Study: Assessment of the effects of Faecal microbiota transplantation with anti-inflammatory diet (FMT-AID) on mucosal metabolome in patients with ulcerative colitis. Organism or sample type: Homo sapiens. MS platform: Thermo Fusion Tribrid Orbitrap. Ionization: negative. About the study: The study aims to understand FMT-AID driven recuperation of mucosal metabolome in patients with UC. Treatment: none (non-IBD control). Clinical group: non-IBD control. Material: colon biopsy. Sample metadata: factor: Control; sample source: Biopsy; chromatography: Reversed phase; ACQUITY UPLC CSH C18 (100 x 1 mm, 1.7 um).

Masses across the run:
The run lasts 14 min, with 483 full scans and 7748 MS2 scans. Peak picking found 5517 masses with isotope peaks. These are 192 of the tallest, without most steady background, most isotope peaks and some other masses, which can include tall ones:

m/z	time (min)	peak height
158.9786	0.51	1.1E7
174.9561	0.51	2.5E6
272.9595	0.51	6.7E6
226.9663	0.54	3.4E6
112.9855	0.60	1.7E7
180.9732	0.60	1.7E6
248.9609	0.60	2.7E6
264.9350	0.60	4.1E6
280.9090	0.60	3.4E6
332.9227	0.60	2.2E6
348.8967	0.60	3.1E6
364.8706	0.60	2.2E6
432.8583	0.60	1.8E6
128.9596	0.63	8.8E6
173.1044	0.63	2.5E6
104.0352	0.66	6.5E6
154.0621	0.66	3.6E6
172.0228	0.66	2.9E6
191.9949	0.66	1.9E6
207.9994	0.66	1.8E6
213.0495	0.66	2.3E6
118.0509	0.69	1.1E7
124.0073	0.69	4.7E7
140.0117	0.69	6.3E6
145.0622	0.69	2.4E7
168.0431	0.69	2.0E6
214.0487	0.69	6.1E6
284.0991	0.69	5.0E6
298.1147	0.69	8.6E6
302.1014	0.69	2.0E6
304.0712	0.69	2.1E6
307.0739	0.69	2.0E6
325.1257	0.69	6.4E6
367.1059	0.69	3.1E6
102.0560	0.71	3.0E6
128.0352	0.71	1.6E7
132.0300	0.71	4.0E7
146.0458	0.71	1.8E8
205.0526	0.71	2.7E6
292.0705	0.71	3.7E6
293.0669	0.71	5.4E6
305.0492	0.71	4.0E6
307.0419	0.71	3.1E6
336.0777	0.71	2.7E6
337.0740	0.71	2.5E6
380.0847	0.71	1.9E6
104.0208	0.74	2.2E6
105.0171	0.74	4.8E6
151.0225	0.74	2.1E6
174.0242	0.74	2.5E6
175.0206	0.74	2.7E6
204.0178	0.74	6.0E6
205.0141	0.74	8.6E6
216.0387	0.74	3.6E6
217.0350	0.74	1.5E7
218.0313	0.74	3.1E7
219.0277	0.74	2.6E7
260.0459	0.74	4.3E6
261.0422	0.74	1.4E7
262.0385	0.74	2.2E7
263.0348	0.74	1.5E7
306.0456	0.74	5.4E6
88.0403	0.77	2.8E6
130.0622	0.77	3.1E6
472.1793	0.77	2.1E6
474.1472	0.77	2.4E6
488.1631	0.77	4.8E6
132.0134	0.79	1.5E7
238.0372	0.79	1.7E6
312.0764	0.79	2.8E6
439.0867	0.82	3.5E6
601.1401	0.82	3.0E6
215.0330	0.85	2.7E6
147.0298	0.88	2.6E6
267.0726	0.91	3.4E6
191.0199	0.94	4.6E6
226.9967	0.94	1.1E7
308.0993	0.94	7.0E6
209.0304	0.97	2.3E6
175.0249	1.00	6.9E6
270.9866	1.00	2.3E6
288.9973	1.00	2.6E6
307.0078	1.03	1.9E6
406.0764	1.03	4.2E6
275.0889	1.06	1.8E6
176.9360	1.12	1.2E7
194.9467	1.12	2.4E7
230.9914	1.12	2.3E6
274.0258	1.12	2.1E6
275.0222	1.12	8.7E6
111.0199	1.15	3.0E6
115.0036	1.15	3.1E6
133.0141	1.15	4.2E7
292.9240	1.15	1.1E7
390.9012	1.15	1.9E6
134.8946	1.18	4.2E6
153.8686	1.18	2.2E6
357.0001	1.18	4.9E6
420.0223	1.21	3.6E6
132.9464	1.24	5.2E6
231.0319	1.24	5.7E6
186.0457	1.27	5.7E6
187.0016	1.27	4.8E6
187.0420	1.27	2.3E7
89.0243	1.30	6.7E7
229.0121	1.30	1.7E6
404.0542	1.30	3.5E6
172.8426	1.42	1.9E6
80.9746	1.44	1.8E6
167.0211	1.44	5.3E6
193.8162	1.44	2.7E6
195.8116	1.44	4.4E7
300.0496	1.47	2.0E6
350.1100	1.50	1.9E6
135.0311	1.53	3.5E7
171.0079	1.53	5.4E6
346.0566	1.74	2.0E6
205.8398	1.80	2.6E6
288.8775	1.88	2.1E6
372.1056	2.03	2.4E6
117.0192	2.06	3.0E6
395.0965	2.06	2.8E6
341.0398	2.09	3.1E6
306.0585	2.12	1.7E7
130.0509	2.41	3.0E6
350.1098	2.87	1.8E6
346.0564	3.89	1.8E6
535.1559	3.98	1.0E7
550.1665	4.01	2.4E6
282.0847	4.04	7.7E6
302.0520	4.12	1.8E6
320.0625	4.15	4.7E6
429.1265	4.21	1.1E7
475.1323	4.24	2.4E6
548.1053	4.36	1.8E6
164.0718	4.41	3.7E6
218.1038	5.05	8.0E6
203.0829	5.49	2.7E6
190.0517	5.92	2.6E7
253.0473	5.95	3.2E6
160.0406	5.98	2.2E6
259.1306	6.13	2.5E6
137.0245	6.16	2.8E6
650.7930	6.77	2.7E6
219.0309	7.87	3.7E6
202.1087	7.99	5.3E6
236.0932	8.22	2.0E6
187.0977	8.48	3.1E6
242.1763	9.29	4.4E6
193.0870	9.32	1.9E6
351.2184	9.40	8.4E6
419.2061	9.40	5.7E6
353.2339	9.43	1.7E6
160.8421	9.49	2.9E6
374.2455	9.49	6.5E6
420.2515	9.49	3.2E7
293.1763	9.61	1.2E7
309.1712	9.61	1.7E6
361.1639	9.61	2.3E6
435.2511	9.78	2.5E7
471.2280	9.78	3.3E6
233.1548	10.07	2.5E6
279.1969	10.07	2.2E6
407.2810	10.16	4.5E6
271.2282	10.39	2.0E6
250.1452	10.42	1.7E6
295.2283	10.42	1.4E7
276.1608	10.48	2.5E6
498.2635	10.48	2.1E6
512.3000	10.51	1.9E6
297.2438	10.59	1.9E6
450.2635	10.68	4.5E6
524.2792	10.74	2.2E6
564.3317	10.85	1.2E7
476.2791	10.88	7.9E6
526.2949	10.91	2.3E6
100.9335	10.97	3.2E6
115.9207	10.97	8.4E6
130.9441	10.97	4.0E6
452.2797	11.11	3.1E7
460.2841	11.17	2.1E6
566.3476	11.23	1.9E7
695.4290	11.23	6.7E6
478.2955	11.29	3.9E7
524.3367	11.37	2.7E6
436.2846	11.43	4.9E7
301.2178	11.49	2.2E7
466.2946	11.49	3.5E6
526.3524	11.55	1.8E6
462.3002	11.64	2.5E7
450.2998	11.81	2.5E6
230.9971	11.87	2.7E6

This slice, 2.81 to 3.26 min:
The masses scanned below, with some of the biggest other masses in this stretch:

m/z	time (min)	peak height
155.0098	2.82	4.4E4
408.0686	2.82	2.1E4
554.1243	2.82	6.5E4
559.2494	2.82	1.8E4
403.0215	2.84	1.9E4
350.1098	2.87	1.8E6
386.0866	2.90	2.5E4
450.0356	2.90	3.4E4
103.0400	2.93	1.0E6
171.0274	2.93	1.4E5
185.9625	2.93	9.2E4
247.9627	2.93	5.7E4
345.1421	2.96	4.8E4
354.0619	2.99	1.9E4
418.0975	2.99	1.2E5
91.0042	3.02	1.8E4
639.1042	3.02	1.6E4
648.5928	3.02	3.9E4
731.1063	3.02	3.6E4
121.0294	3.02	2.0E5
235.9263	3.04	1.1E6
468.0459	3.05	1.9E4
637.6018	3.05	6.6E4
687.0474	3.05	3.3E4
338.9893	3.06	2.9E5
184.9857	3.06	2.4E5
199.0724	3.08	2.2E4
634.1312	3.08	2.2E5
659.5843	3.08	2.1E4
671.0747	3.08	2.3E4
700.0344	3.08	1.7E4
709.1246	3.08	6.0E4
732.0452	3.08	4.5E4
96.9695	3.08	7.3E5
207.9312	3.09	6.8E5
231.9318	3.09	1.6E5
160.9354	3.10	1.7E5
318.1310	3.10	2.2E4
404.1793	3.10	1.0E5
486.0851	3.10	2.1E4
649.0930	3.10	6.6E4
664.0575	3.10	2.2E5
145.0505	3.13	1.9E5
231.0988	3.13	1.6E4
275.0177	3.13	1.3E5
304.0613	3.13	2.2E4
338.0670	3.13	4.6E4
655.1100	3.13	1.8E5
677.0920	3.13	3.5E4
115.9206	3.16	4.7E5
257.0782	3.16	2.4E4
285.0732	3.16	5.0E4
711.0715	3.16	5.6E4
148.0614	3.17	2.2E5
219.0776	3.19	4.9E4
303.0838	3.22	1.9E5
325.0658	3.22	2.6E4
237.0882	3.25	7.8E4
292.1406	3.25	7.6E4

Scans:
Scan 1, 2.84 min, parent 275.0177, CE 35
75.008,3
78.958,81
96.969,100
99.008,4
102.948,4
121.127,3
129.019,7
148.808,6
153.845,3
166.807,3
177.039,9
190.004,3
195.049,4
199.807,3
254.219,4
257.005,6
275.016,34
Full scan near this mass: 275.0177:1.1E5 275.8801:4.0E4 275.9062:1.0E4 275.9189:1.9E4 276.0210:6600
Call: C6H13O10P, seen as [M-H]-. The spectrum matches 6-phosphogluconic acid, O=C(O)C(O)C(O)C(O)C(O)COP(=O)(O)O (MSI level 2).
Annotated peaks:
275.016 precursor
257.005 C6H10O9P- loss of H2O
195.049 C6H11O7- (piece *OCC(O)C(O)C(O)C(O)C(=O)O)
177.039 C6H9O6- (piece *CC(O)C(O)C(O)C(O)C(=O)O)
129.019 C5H5O4-
99.008 C4H3O3-
96.969 H2O4P- dihydrogen phosphate
78.958 O3P- metaphosphate
75.008 C2H3O3-

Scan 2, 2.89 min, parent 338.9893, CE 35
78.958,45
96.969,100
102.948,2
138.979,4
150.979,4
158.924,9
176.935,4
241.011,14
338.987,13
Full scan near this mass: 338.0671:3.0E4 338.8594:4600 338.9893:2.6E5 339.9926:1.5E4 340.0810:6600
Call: Likely formula C6H14O12P2 ([M-H]-, ion C6H13O12P2-). (p = 0.99).
Annotated peaks:
338.987 precursor
241.011 C6H10O8P- loss of H3PO4
138.979 C2H4O5P-
96.969 H2O4P-
78.958 O3P-

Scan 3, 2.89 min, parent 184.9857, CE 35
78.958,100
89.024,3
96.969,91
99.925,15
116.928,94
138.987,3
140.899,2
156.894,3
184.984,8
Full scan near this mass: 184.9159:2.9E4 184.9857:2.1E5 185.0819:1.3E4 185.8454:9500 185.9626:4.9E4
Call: Likely formula C3H7O7P ([M-H]-, ion C3H6O7P-). (p = 0.99).
Possible structures for C3H7O7P [M-H]- (probability):
2-phosphoglyceric acid, O=C(O)C(CO)OP(=O)(O)O: 34%
3-phosphoglyceric acid, O=C(O)C(O)COP(=O)(O)O: 30%
phosphono 2,3-dihydroxypropanoate, O=C(OP(=O)(O)O)C(O)CO: 4%
not listed: 32%
Annotated peaks:
184.984 precursor
96.969 H2O4P- loss of C3H4O3
78.958 O3P- loss of C3H6O4

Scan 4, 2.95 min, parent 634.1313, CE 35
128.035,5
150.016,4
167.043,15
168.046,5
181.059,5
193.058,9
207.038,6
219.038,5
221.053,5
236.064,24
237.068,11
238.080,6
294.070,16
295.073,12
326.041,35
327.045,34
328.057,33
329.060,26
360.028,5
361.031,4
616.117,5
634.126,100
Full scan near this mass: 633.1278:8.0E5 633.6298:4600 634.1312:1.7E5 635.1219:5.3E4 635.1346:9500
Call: C29H19F3N7O7- fits the precursor's mass; [M-H]- of C29H20F3N7O7. Structure not assigned.
Annotated peaks:
634.126 precursor
616.117 C29H17F3N7O6- loss of H2O
193.058 C7H8F3N2O-
167.043 C5H6F3N2O-
128.035 C5H6NO3-

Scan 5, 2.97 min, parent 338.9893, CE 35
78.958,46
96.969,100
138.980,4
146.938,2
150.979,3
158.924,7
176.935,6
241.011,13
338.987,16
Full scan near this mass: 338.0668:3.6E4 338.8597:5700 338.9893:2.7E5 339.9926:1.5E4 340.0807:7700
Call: Likely formula C6H14O12P2 ([M-H]-, ion C6H13O12P2-). (p = 0.99). Likely class: Organooxygen compounds.
Annotated peaks:
338.987 precursor
241.011 C6H10O8P- loss of H3PO4
138.980 C2H4O5P-
96.969 H2O4P-
78.958 O3P-

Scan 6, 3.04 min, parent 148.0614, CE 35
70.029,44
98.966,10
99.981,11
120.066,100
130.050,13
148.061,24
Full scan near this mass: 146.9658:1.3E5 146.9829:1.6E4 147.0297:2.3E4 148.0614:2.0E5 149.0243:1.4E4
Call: Tentative composition C5H10NO4-. (p = 0.78).
Possible structures for C5H11NO4 [M-H]- (probability):
N-[1,3-dihydroxy-2-(hydroxymethyl)propan-2-yl]formamide, O=CNC(CO)(CO)CO: 36%
N-(2,3,4-trihydroxybutyl)formamide, O=CNCC(O)C(O)CO: 10%
N-(1,3,4-trihydroxybutan-2-yl)formamide, O=CNC(CO)C(O)CO: 4%
not listed: 50%
Annotated peaks:
148.061 precursor
130.050 C5H8NO3- loss of H2O
120.066 C4H10NO3- loss of CO
70.029 C3H4NO- loss of C2H6O3

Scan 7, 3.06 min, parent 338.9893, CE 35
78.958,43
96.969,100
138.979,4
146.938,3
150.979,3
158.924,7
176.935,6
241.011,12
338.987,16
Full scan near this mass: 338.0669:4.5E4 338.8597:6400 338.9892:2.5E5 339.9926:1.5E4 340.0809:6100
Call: Likely formula C6H14O12P2 ([M-H]-, ion C6H13O12P2-). (p = 0.99).
Annotated peaks:
338.987 precursor
241.011 C6H10O8P- loss of H3PO4
96.969 H2O4P-
78.958 O3P-

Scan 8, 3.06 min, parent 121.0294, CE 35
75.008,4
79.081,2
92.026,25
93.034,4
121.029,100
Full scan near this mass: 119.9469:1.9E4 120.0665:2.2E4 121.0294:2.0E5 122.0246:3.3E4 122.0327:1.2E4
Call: Tentatively 4-hydroxybenzaldehyde, O=Cc1ccc(O)cc1 or a related isomer (C7H6O2, [M-H]-). (p = 0.64). Likely class: Organooxygen compounds.
Possible structures for C7H6O2 [M-H]- (probability):
4-hydroxybenzaldehyde, O=Cc1ccc(O)cc1: 50%
3-Hydroxybenzaldehyde, O=Cc1cccc(O)c1: 18%
3-(hydroxymethylidene)cyclopenta-1,4-diene-1-carbaldehyde, O=CC1=CC(=CO)C=C1: 4%
not listed: 28%
Annotated peaks:
121.029 precursor
93.034 C6H5O- loss of CO
92.026 C6H4O-•

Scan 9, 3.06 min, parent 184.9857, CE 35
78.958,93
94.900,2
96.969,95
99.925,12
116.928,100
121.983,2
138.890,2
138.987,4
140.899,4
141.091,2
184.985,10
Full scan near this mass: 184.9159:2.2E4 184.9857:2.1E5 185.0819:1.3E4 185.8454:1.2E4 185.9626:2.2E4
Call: Likely formula C3H7O7P ([M-H]-, ion C3H6O7P-). (p = 0.99).
Possible structures for C3H7O7P [M-H]- (probability):
2-phosphoglyceric acid, O=C(O)C(CO)OP(=O)(O)O: 34%
3-phosphoglyceric acid, O=C(O)C(O)COP(=O)(O)O: 30%
phosphono 2,3-dihydroxypropanoate, O=C(OP(=O)(O)O)C(O)CO: 4%
not listed: 32%
Annotated peaks:
184.985 precursor
96.969 H2O4P- loss of C3H4O3
78.958 O3P- loss of C3H6O4

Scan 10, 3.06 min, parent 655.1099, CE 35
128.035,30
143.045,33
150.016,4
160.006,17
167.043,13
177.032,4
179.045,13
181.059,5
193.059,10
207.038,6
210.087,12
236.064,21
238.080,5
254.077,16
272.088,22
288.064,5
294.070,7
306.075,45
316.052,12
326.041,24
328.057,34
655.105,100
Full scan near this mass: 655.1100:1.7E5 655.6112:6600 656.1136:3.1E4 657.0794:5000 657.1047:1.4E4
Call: Formula: undetermined. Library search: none.

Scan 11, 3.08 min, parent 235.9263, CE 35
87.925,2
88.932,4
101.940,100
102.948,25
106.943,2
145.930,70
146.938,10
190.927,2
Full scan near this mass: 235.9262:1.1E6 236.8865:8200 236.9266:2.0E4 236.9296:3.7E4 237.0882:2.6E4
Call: Reads as inorganic or metal-containing ion. (p = 0.80)

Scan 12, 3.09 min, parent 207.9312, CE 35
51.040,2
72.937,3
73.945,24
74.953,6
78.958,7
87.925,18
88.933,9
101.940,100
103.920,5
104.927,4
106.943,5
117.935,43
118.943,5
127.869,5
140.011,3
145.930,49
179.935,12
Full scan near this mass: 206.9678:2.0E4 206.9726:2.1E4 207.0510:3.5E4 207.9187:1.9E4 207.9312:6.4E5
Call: Reads as inorganic or metal-containing ion. (p = 0.80)

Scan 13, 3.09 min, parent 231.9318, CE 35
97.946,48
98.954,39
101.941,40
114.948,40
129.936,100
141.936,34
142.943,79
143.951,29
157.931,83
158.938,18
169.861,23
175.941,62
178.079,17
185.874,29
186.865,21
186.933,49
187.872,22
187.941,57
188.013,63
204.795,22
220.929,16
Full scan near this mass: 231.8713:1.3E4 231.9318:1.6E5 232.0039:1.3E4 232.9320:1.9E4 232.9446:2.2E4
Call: Reads as inorganic or metal-containing ion. (p = 0.80)

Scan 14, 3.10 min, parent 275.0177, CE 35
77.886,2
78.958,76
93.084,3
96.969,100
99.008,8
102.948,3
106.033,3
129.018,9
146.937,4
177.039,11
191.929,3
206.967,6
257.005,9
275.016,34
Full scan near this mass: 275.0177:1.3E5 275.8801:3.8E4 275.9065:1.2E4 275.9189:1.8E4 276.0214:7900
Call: [M-H]- of 6-phosphogluconic acid (C6H13O10P); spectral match. O=C(O)C(O)C(O)C(O)C(O)COP(=O)(O)O.
Annotated peaks:
275.016 precursor
257.005 C6H10O9P- loss of H2O
177.039 C6H9O6- (piece *CC(O)C(O)C(O)C(O)C(=O)O)
129.018 C5H5O4-
99.008 C4H3O3-
96.969 H2O4P- dihydrogen phosphate
78.958 O3P- metaphosphate

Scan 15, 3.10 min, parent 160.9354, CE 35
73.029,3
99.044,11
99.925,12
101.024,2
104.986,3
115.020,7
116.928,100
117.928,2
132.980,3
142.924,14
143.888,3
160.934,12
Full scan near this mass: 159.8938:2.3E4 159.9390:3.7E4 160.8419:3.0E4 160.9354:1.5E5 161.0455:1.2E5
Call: Reads as inorganic or metal-containing ion. (p = 0.80) The spectrum may be mixed.

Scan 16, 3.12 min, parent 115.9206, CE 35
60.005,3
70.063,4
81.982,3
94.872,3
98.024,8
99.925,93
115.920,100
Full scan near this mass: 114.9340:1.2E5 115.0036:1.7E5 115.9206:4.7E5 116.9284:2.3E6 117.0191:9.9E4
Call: Reads as inorganic or metal-containing ion. A better scan would help confirm this. (p = 0.78)

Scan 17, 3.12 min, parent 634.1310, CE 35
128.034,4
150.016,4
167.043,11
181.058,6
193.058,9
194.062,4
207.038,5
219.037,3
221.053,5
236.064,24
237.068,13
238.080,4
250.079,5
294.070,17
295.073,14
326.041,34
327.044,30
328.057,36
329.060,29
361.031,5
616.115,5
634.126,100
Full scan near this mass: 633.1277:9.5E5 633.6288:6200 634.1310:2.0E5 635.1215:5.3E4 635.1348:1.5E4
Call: Precursor loses H2O to 616.115. Formula: undetermined. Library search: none.

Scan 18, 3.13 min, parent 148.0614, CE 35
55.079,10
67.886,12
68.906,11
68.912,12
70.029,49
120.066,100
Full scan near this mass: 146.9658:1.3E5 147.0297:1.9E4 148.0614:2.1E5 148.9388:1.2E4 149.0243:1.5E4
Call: Tentative composition C5H10NO4-. A better scan would help confirm this. (p = 0.84).
Annotated peaks:
120.066 C4H10NO3- loss of CO
70.029 C3H4NO- loss of C2H6O3

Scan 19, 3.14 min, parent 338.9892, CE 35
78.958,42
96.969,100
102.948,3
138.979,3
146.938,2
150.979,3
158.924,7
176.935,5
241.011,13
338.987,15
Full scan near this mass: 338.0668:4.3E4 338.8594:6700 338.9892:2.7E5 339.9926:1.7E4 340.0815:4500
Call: Likely formula C6H14O12P2 ([M-H]-, ion C6H13O12P2-). (p = 0.99).
Annotated peaks:
338.987 precursor
241.011 C6H10O8P- loss of H3PO4
96.969 H2O4P-
78.958 O3P-

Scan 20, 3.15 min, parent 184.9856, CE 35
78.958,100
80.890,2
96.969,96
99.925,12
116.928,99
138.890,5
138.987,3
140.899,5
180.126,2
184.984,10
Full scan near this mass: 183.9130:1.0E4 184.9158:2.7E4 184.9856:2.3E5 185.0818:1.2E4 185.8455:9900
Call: Likely formula C3H7O7P ([M-H]-, ion C3H6O7P-). (p = 0.99).
Possible structures for C3H7O7P [M-H]- (probability):
2-phosphoglyceric acid, O=C(O)C(CO)OP(=O)(O)O: 34%
3-phosphoglyceric acid, O=C(O)C(O)COP(=O)(O)O: 30%
phosphono 2,3-dihydroxypropanoate, O=C(OP(=O)(O)O)C(O)CO: 4%
not listed: 32%
Annotated peaks:
184.984 precursor
96.969 H2O4P- loss of C3H4O3
78.958 O3P- loss of C3H6O4

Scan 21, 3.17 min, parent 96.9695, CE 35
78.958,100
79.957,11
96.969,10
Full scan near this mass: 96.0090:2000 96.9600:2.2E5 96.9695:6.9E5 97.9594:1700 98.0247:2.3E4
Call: The ion is H2O4P-. Possibly formed in the source. (p = 0.94).
Annotated peaks:
96.969 precursor
78.958 O3P- loss of H2O

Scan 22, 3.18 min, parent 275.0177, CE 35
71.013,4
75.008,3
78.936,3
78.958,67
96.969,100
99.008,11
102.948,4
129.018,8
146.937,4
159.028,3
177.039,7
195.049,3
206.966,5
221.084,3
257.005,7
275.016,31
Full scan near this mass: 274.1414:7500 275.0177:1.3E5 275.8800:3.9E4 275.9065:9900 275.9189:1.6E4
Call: Level 2: 6-phosphogluconic acid | C6H13O10P | [M-H]- | O=C(O)C(O)C(O)C(O)C(O)COP(=O)(O)O Stereochemistry is not determined.
Annotated peaks:
275.016 precursor
257.005 C6H10O9P- loss of H2O
195.049 C6H11O7- (piece *OCC(O)C(O)C(O)C(O)C(=O)O)
177.039 C6H9O6- (piece *CC(O)C(O)C(O)C(O)C(=O)O)
129.018 C5H5O4-
99.008 C4H3O3-
96.969 H2O4P- dihydrogen phosphate
78.958 O3P- metaphosphate
75.008 C2H3O3-
71.013 C3H3O2-

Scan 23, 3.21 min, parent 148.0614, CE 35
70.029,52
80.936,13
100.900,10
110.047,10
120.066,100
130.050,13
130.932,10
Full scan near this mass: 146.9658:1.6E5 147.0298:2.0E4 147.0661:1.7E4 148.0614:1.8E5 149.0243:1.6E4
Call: Tentative composition C5H10NO4-. (p = 0.57).
Possible structures for C5H11NO4 [M-H]- (probability):
N-[1,3-dihydroxy-2-(hydroxymethyl)propan-2-yl]formamide, O=CNC(CO)(CO)CO: 13%
N-(2,3,4-trihydroxybutyl)formamide, O=CNCC(O)C(O)CO: 4%
not listed: 83%
Annotated peaks:
130.050 C5H8NO3- loss of H2O
120.066 C4H10NO3- loss of CO
70.029 C3H4NO- loss of C2H6O3

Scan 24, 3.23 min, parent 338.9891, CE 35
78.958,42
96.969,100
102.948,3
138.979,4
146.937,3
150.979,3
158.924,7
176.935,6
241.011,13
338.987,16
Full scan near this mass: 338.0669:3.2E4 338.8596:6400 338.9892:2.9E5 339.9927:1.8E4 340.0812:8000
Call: Likely formula C6H14O12P2 ([M-H]-, ion C6H13O12P2-). (p = 0.99).
Annotated peaks:
338.987 precursor
241.011 C6H10O8P- loss of H3PO4
96.969 H2O4P-
78.958 O3P-

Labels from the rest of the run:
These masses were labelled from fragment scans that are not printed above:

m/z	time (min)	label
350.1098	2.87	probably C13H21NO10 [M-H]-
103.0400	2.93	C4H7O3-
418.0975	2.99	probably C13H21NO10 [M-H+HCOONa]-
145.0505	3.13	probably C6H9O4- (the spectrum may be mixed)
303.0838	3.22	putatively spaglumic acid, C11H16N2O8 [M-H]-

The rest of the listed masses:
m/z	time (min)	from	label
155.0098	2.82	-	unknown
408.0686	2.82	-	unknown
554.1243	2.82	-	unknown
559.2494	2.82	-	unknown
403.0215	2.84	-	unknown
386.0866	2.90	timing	probably [M+Cl]- of the molecule that gives 350.1098 (C13H21NO10)
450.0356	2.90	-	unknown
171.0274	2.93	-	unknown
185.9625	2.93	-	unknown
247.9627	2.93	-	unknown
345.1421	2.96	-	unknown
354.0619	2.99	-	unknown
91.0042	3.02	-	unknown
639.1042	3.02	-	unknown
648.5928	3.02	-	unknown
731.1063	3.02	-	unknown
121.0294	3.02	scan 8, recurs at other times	tentatively 4-hydroxybenzaldehyde or an isomer, C7H6O2 [M-H]- (perhaps background, or a peak's tail)
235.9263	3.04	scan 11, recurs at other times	probably an inorganic or metal-containing ion (perhaps background, or a peak's tail)
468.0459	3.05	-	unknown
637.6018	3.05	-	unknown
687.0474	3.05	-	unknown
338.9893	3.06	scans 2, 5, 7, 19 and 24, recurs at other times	probably C6H14O12P2 [M-H]- (perhaps background, or a peak's tail)
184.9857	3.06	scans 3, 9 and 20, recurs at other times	probably C3H7O7P [M-H]- (perhaps background, or a peak's tail)
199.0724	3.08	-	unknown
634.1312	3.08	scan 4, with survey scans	probably an isotope peak of 633.1277, and not the ion that its scan alone suggests
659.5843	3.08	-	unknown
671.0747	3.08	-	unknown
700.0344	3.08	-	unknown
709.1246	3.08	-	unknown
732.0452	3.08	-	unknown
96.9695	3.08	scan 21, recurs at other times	probably H2O4P- (perhaps background, or a peak's tail)
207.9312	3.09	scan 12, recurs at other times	probably an inorganic or metal-containing ion (perhaps background, or a peak's tail)
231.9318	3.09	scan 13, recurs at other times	probably an inorganic or metal-containing ion (perhaps background, or a peak's tail)
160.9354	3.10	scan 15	probably an inorganic or metal-containing ion
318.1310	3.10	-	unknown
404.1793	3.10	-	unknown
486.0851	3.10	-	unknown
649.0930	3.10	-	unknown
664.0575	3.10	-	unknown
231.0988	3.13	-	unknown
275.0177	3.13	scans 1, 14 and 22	putatively 6-phosphogluconic acid, C6H13O10P [M-H]-
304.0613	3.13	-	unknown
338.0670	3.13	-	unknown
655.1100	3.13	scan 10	unknown
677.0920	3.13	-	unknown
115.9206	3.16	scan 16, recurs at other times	probably an inorganic or metal-containing ion (perhaps background, or a peak's tail)
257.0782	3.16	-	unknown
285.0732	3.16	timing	probably [M-H-H2O]- of the molecule that gives 303.0838 (putatively spaglumic acid)
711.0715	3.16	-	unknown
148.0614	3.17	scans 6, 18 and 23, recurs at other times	tentatively C5H10NO4- (perhaps background, or a peak's tail)
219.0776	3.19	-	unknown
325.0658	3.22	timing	probably [M+Na-2H]- of the molecule that gives 303.0838 (putatively spaglumic acid)
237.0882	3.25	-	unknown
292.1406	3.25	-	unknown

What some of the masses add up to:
- At 2.87 min, 2 masses probably come from one molecule, C13H21NO10: 350.1098 [M-H]- and 386.0866 [M+Cl]-.
- At 3.22 min, 3 masses probably come from one molecule, putatively spaglumic acid (C11H16N2O8): 303.0838 [M-H]-, 325.0658 [M+Na-2H]- and 285.0732 [M-H-H2O]-.